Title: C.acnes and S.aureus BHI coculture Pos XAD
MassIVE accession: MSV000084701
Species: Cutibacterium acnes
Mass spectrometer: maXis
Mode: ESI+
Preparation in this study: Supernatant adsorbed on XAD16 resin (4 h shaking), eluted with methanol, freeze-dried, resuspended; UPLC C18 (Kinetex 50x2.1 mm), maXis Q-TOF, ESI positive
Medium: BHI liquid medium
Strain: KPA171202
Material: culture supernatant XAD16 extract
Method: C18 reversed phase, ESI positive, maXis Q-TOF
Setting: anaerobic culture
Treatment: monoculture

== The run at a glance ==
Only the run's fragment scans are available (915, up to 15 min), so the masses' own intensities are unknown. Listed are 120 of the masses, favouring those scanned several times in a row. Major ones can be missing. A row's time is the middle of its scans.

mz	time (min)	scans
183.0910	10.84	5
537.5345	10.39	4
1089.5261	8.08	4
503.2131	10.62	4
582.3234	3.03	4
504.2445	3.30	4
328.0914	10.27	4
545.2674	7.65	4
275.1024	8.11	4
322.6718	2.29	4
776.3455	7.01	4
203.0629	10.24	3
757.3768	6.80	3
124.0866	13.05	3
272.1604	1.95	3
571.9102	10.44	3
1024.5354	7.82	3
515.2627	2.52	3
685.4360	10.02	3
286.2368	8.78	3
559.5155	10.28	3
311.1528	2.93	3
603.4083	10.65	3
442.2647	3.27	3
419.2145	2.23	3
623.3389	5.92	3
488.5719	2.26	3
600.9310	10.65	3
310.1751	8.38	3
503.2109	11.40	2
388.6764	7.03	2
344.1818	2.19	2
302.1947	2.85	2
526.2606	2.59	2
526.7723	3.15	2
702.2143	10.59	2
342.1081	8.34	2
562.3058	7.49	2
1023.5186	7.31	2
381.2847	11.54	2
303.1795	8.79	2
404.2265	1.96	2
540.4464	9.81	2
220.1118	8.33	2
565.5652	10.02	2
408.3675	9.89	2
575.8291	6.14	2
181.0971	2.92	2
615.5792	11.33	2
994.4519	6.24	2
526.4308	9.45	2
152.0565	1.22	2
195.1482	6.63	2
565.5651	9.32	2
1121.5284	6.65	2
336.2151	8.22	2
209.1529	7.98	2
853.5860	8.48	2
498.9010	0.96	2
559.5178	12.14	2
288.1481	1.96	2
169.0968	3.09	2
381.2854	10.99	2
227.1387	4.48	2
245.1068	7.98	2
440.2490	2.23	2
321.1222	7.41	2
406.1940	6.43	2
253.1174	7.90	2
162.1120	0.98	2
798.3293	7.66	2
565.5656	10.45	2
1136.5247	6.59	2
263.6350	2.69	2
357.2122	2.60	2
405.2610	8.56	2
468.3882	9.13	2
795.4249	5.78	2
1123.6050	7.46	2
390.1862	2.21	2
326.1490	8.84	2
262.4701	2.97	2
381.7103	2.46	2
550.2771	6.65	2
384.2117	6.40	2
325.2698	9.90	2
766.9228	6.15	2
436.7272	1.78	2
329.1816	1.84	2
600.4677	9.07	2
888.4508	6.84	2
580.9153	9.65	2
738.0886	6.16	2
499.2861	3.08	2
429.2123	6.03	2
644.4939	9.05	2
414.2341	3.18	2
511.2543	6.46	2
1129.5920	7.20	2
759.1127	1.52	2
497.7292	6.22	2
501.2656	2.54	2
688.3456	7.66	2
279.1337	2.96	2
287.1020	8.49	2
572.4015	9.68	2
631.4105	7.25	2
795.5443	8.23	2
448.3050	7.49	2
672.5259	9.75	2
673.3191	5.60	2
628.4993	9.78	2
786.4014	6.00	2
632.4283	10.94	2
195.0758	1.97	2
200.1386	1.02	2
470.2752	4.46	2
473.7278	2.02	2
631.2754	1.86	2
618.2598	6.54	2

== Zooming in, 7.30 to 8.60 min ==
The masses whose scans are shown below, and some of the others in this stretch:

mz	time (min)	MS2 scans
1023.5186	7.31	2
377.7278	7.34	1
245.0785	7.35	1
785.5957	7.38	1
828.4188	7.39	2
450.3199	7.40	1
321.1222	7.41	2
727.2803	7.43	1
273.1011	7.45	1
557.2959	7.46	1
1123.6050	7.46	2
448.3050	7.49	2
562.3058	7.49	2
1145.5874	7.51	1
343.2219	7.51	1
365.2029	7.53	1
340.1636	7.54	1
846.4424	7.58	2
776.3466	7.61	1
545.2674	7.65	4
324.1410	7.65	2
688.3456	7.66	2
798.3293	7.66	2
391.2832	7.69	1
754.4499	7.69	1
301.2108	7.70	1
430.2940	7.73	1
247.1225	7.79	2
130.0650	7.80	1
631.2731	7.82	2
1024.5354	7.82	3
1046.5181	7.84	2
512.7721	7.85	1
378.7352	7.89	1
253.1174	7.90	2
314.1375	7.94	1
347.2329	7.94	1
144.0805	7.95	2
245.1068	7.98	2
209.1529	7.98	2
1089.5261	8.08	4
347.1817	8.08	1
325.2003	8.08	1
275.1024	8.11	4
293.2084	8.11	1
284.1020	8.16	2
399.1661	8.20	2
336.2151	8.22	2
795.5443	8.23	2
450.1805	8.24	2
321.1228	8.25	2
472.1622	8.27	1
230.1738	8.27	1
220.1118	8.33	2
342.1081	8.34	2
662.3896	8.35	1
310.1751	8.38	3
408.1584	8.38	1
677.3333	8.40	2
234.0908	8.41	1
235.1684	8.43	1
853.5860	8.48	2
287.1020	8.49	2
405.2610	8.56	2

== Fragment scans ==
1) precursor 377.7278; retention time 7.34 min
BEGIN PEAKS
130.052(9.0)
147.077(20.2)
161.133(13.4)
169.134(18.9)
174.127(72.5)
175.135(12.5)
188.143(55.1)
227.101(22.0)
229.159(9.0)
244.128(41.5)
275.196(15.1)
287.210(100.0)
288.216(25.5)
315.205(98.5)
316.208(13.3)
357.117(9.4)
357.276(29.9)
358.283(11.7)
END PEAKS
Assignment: By mass alone: 174.127 C12H16N+, 169.134 C9H17N2O+.

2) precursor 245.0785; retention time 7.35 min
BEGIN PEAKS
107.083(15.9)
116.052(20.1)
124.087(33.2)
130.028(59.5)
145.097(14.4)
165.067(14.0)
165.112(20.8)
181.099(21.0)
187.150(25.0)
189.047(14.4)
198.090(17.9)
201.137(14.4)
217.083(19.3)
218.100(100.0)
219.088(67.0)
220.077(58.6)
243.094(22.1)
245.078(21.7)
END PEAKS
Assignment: Ion formula probably C12H14NaO4+. A better scan would help confirm this. Some main peaks are unassigned, so the spectrum may be mixed.

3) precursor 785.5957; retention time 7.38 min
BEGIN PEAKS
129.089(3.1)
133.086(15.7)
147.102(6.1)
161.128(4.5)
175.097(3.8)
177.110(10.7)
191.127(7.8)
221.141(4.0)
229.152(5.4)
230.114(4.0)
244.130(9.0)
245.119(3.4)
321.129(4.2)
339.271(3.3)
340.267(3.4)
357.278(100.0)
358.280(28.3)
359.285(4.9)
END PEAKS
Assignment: By mass alone: 147.102 C7H15O3+, 133.086 C6H13O3+. Often a marker: 133.086 (polyethylene glycol unit); isomers are possible.

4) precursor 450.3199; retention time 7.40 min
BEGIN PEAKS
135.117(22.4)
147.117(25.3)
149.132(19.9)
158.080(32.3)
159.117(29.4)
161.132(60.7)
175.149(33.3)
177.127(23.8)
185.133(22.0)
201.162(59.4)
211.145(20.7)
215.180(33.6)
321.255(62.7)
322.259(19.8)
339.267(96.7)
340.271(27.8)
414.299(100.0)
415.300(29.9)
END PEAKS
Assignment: Tentatively Glycoursodeoxycholic acid, CC(CCC(=O)NCC(=O)O)C1CCC2C3C(O)CC4CC(O)CCC4(C)C3CCC12C (C26H43NO5, [M+H]+). Likely class: Steroids and steroid derivatives.
Ranked candidates for C26H43NO5 [M+H]+:
- Glycoursodeoxycholic acid, CC(CCC(=O)NCC(=O)O)C1CCC2C3C(O)CC4CC(O)CCC4(C)C3CCC12C 0.53
- glycodeoxycholic acid, CC(CCC(=O)NCC(=O)O)C1CCC2C3CCC4CC(O)CCC4(C)C3CC(O)C12C 0.03
- none of these 0.44
Peak formulas, by exact mass:
- 135.117 C10H15+
- 147.117 C11H15+
- 149.132 C11H17+
- 158.080 C7H12NO3+
- 159.117 C12H15+
- 161.132 C12H17+
- 175.149 C13H19+
- 177.127 C12H17O+
- 185.133 C14H17+
- 215.180 C16H23+
- 339.267 C24H35O+
- 414.299 C26H40NO3+ (2 H2O lost)

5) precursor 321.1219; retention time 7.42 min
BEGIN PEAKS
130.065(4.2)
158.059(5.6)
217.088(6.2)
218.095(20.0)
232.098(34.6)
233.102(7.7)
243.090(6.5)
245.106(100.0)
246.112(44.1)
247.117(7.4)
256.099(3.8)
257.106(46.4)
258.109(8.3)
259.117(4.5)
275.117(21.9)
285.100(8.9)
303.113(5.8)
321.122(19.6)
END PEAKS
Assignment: Ion C19H17N2O3+, likely [M+H]+ of C19H16N2O3; structure open.

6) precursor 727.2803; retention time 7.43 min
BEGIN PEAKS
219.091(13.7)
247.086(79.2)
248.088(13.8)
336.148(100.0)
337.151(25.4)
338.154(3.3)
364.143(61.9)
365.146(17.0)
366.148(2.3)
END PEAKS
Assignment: Ion formula probably C48H35N6O2+. Another ion of the same compound would help confirm this.
Peak formulas, by exact mass:
- 219.091 C15H11N2+
- 247.086 C16H11N2O+
- 336.148 C23H18N3+

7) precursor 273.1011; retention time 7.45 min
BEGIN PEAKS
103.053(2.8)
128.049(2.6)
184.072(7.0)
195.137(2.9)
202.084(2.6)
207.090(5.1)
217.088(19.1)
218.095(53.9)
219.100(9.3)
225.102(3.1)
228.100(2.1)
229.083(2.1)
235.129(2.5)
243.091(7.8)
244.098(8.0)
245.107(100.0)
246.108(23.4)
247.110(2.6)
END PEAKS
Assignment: Ranked ion formulas (unconfirmed): C10H17N4O3S+, score 0.12. Neutral losses: CO to 245.107.

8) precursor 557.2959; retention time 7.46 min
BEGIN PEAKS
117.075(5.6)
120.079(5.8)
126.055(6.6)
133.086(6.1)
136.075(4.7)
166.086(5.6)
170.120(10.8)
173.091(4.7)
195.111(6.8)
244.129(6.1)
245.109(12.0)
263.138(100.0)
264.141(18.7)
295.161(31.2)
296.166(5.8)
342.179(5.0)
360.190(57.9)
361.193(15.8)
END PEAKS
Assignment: Ion C29H41N4O7+, likely [M+H]+ of C29H40N4O7; structure open. Likely class: Polypeptides.
Peak formulas, by exact mass:
- 126.055 C6H8NO2+
- 136.075 C8H10NO+
- 166.086 C9H12NO2+
- 173.091 C7H13N2O3+
- 244.129 C10H18N3O4+
- 245.109 C5H17N4O7+
- 263.138 C14H19N2O3+
- 295.161 C10H23N4O6+
- 360.190 C19H26N3O4+

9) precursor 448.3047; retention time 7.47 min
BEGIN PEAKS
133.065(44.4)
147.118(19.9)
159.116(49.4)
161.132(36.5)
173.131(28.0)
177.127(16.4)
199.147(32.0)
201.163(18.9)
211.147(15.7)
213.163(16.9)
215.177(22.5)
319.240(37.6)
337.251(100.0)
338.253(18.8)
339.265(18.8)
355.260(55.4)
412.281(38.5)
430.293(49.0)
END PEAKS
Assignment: Ion C26H42NO5+, likely [M+H]+ of C26H41NO5; structure open. Likely class: Steroids and steroid derivatives.
Peak formulas, by exact mass:
- 133.065 C9H9O+
- 147.118 C11H15+
- 159.116 C12H15+
- 161.132 C12H17+
- 177.127 C12H17O+
- 199.147 C15H19+
- 201.163 C15H21+
- 211.147 C16H19+
- 213.163 C16H21+
- 319.240 C24H31+
- 337.251 C24H33O+
- 430.293 C26H40NO4+ (H2O lost)

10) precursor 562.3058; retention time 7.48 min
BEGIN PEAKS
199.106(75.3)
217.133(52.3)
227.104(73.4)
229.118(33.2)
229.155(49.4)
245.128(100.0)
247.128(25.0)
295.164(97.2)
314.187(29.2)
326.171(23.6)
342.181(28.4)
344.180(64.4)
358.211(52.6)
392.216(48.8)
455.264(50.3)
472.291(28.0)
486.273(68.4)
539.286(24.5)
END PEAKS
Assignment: Not annotated.

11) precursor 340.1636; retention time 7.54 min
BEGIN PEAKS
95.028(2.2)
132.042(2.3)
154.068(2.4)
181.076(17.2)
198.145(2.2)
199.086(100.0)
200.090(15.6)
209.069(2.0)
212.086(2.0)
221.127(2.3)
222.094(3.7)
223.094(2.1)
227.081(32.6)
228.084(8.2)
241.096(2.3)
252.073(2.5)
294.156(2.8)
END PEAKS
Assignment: Ion C19H22N3O3+, likely [M+H]+ of C19H21N3O3; structure open. Likely class: Harmala alkaloids.
Ranked candidates for C19H21N3O3 [M+H]+:
- CCC(C)C(NC(=O)c1cc2c([nH]c3ccccc32)c(C)n1)C(=O)O 0.34
- Cc1nc(C(=O)NC(CC(C)C)C(=O)O)cc2c1[nH]c1ccccc12 0.23
- none of these 0.43
Peak formulas, by exact mass:
- 181.076 C12H9N2+
- 199.086 C12H11N2O+
- 227.081 C13H11N2O2+

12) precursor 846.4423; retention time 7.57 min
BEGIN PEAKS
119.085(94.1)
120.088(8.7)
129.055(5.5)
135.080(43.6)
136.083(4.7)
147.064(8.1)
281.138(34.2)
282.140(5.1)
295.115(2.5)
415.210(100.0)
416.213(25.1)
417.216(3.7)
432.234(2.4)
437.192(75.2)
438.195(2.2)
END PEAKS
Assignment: By mass alone: 129.055 C6H9O3+, 119.085 C9H11+.

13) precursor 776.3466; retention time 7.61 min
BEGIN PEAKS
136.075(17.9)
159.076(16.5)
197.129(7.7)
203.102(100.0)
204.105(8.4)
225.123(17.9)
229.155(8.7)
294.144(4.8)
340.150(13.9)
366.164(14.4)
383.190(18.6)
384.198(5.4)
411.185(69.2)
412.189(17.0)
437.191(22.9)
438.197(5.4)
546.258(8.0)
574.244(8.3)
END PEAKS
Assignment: Ion C35H50N7O13+, likely [M+H]+ of C35H49N7O13; structure open. Likely class: Polypeptides.
Peak formulas, by exact mass:
- 136.075 C8H10NO+
- 159.076 C6H11N2O3+
- 197.129 C10H17N2O2+
- 203.102 C8H15N2O4+
- 225.123 C11H17N2O3+
- 229.155 C11H21N2O3+
- 294.144 C14H20N3O4+
- 546.258 C31H36N3O6+

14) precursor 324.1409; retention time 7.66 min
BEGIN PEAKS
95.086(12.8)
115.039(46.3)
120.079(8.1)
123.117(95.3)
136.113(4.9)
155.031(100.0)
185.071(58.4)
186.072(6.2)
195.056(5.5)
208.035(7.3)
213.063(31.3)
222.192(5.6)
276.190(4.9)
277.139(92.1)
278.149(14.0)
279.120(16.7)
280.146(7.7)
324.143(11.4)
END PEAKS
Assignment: Ion C14H23NNaO6+, likely [M+Na]+ of C14H23NO6; structure open.
Peak formulas, by exact mass:
- 95.086 C7H11+
- 115.039 C5H7O3+
- 120.079 C6H11NNa+
- 123.117 C9H15+
- 136.113 C9H14N+
- 155.031 C5H8NaO4+
- 213.063 C9H11NO5+•
- 279.120 C13H20NaO5+ (CH3NO lost)
- 324.143 precursor

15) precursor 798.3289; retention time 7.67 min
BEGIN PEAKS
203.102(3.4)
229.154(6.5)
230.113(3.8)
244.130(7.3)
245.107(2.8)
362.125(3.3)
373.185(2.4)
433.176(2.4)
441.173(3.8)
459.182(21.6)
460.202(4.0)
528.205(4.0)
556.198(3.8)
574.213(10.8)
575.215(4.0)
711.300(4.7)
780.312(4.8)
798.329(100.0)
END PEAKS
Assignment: Elutes with scan 13, and the two masses fit one molecule, C35H49N7O13, as [M+H]+ there and [M+Na]+ here. That would make the ion C35H49N7NaO13+.
Peak formulas, by exact mass:
- 229.154 C11H21N2O3+
- 245.107 C17H13N2+
- 711.300 C34H43N6O11+
- 798.329 precursor

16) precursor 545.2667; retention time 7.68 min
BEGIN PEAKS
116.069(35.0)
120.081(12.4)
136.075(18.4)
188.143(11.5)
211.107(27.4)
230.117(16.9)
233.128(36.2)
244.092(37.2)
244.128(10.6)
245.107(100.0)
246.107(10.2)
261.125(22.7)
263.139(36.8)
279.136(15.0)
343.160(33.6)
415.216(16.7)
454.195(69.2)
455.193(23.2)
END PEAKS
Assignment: By mass alone: 136.075 C8H10NO+, 120.081 C8H10N+. Often a marker: 136.075 (tyrosine immonium); isomers are possible.

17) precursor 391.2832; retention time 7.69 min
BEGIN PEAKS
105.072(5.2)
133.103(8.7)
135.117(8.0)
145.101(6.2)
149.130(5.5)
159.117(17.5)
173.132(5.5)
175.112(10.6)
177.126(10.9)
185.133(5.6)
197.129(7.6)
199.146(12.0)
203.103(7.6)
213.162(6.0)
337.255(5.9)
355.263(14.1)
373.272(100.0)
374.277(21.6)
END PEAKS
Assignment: Tentatively CC(CCC(=O)O)C1CCC2C3CC(=O)C4CC(O)CCC4(C)C3CCC12C or a related isomer (C24H38O4, [M+H]+). Likely class: Steroids and steroid derivatives.
Ranked candidates for C24H38O4 [M+H]+:
- CC(CCC(=O)O)C1CCC2C3CC(=O)C4CC(O)CCC4(C)C3CCC12C 0.27
- 3a,7k-chenodeoxy-cholic-acid, CC(CCC(=O)O)C1CCC2C3C(=O)CC4CC(O)CCC4(C)C3CCC12C 0.06
- 3beta-Hydroxy-11-oxo-5beta-cholan-24-oic Acid, CC(CCC(=O)O)C1CCC2C3CCC4CC(O)CCC4(C)C3C(=O)CC12C 0.04
- none of these 0.63
Peak formulas, by exact mass:
- 135.117 C10H15+
- 145.101 C11H13+
- 159.117 C12H15+
- 173.132 C13H17+
- 175.112 C12H15O+
- 185.133 C14H17+
- 355.263 C24H35O2+ (2 H2O lost)
- 373.272 C24H37O3+ (H2O lost)

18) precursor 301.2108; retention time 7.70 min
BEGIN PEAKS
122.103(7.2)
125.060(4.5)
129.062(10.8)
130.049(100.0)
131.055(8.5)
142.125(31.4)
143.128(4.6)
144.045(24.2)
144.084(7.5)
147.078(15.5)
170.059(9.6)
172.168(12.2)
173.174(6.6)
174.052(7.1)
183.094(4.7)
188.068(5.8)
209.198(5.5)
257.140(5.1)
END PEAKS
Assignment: Tentatively Gln-C10:0, CCCCCCCCCC(=O)NC(CCC(N)=O)C(=O)O or a related isomer (C15H28N2O4, [M+H]+). Likely class: Carboxylic acids and derivatives.
Ranked candidates for C15H28N2O4 [M+H]+:
- Gln-C10:0, CCCCCCCCCC(=O)NC(CCC(N)=O)C(=O)O 0.35
- none of these 0.65
Peak formulas, by exact mass:
- 125.060 C7H9O2+
- 130.049 C5H8NO3+
- 172.168 C10H22NO+

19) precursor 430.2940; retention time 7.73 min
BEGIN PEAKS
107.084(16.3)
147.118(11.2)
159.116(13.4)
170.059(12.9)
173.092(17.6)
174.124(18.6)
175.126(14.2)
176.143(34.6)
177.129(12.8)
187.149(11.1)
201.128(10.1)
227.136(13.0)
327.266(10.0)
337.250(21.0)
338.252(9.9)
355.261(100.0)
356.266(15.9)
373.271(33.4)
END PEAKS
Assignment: Ion formula probably C26H40NO4+.

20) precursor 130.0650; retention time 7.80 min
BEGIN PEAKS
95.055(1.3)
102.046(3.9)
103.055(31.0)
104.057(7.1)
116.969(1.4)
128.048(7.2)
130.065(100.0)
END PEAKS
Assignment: The ion is C9H8N+. A better scan would help confirm this.
Peak formulas, by exact mass:
- 102.046 C8H6+•
- 103.055 C8H7+ (HCN lost)
- 130.065 precursor

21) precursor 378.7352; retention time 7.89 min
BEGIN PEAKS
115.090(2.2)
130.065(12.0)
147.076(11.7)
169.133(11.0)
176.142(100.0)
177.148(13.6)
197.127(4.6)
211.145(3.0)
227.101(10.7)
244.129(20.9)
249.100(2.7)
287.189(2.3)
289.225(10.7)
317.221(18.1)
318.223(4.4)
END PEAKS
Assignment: By mass alone: 147.076 C5H11N2O3+, 130.065 C9H8N+.

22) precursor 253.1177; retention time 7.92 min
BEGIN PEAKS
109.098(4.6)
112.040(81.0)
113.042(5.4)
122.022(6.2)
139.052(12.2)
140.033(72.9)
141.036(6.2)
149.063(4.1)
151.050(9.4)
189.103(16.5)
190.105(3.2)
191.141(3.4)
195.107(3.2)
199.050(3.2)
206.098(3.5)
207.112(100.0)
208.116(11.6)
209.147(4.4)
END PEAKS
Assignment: Neutral losses: CH2O2 to 207.112, CH2O2 + H2O to 189.103.

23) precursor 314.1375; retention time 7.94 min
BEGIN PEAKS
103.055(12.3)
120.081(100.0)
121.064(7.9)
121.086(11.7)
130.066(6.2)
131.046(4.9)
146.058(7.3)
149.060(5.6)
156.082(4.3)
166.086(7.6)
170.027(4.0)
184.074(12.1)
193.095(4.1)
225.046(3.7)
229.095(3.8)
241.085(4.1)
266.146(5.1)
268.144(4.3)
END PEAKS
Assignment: Ion C18H20NO4+, likely [M+H]+ of C18H19NO4; structure open. Likely class: Carboxylic acids and derivatives.
Ranked candidates for C18H19NO4 [M+H]+:
- 2-[[2-(4-methoxyphenyl)acetyl]amino]-3-phenylpropanoic acid, COc1ccc(CC(=O)NC(Cc2ccccc2)C(=O)O)cc1 0.09
- O=C(CCc1ccc(O)cc1)NC(Cc1ccccc1)C(=O)O 0.09
- 2-(3-phenoxypropanoylamino)-3-phenylpropanoic acid, O=C(CCOc1ccccc1)NC(Cc1ccccc1)C(=O)O 0.05
- 2-[[2-(3-methoxyphenyl)acetyl]amino]-3-phenylpropanoic acid, COc1cccc(CC(=O)NC(Cc2ccccc2)C(=O)O)c1 0.04
- none of these 0.73
Peak formulas, by exact mass:
- 103.055 C8H7+
- 120.081 C8H10N+
- 121.064 C8H9O+
- 130.066 C9H8N+
- 149.060 C9H9O2+
- 166.086 C9H12NO2+
- 241.085 C15H13O3+ (C3H7NO lost)

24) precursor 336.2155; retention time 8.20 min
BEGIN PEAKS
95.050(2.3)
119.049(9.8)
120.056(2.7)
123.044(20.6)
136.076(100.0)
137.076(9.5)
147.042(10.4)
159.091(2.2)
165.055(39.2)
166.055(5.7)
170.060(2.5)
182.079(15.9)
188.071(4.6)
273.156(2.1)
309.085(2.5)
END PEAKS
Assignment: [M+H]+, C19H29NO4, CCCCCCCCCC(=O)NC(Cc1ccc(O)cc1)C(=O)O, C10:0 N-Acyl Tyrosine [level 2]. Belongs to Carboxylic acids and derivatives.
Peak formulas, by exact mass:
- 119.049 C8H7O+
- 123.044 C7H7O2+
- 136.076 C8H10NO+ tyrosine immonium
- 165.055 C9H9O3+

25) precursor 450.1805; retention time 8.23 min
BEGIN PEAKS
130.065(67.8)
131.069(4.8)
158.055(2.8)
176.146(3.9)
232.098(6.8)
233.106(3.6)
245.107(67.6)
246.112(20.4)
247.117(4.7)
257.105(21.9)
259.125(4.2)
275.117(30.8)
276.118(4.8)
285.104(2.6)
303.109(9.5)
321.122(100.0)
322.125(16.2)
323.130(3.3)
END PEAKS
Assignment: Ranked ion formulas (unconfirmed): C23H29N3NaO3S+, score 0.09. By mass alone: 130.065 C9H8N+. Often a marker: 130.065 (indole methylene); isomers are possible.

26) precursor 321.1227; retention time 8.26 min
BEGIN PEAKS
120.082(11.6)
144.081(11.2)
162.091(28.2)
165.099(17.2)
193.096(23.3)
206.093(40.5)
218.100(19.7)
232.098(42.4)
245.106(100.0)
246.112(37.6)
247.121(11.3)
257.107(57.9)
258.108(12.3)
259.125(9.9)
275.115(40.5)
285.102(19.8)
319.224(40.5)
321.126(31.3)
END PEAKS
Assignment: Ion C19H17N2O3+, likely [M+H]+ of C19H16N2O3; structure open.

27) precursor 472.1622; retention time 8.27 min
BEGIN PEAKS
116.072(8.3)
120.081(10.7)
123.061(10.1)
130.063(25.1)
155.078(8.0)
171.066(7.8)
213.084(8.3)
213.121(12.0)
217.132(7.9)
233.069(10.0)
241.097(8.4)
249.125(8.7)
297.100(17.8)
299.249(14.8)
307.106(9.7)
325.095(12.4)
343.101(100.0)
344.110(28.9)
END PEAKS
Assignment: By mass alone: 120.081 C8H10N+.

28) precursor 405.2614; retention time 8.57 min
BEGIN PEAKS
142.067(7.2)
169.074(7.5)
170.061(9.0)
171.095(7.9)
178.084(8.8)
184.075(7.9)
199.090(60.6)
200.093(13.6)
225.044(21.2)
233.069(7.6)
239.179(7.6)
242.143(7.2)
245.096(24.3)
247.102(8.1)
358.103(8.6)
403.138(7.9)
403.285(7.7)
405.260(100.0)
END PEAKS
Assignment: Unknown.

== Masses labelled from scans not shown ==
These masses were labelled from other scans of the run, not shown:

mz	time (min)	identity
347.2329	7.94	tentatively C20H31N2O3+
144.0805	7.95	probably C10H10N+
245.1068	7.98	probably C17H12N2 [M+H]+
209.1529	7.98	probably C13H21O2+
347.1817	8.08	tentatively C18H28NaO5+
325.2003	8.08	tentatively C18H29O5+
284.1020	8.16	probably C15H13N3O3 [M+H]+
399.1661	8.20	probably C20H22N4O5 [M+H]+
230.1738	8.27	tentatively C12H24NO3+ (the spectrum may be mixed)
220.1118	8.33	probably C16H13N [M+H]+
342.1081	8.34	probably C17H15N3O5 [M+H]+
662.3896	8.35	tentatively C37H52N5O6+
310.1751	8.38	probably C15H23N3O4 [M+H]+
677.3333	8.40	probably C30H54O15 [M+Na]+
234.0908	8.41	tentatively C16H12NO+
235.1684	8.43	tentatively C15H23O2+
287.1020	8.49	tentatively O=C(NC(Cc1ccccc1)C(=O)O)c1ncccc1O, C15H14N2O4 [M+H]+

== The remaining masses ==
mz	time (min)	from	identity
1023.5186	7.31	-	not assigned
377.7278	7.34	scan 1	not assigned
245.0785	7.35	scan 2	tentatively C12H14NaO4+ (the spectrum may be mixed)
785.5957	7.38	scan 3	not assigned
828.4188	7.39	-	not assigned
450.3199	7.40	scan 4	tentatively Glycoursodeoxycholic acid, C26H43NO5 [M+H]+
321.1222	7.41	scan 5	probably C19H16N2O3 [M+H]+
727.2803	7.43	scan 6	tentatively C48H35N6O2+
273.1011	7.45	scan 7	not assigned
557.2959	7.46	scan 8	probably C29H40N4O7 [M+H]+
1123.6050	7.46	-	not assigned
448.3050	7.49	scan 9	probably C26H41NO5 [M+H]+
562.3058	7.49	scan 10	not assigned
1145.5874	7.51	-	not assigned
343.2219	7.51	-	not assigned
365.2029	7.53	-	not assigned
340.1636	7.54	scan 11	probably C19H21N3O3 [M+H]+
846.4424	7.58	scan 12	not assigned
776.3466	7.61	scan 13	probably C35H49N7O13 [M+H]+
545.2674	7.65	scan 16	not assigned
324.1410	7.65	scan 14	probably C14H23NO6 [M+Na]+
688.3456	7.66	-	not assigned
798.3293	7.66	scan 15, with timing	probably [M+Na]+ of the molecule that gives 776.3466 (C35H49N7O13)
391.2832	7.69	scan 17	tentatively CC(CCC(=O)O)C1CCC2C3CC(=O)C4CC(O)CCC4(C)C3CCC12C or an isomer, C24H38O4 [M+H]+
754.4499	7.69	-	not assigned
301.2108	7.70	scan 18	tentatively Gln-C10:0 or an isomer, C15H28N2O4 [M+H]+
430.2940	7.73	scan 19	tentatively C26H40NO4+
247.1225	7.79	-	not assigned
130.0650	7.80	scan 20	probably C9H8N+
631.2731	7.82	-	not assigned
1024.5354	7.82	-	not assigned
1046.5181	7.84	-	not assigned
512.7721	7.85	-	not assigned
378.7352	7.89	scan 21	not assigned
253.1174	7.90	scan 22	not assigned
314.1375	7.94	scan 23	probably C18H19NO4 [M+H]+
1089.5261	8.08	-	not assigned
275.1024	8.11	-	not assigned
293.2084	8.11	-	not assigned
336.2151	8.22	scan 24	putatively C10:0 N-Acyl Tyrosine, C19H29NO4 [M+H]+
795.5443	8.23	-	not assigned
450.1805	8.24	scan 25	not assigned
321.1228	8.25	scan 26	probably C19H16N2O3 [M+H]+
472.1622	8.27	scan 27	not assigned
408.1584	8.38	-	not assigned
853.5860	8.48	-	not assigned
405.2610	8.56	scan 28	not assigned

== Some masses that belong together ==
- At 7.61 min, 2 masses probably come from one molecule, C35H49N7O13: 776.3466 [M+H]+ and 798.3293 [M+Na]+.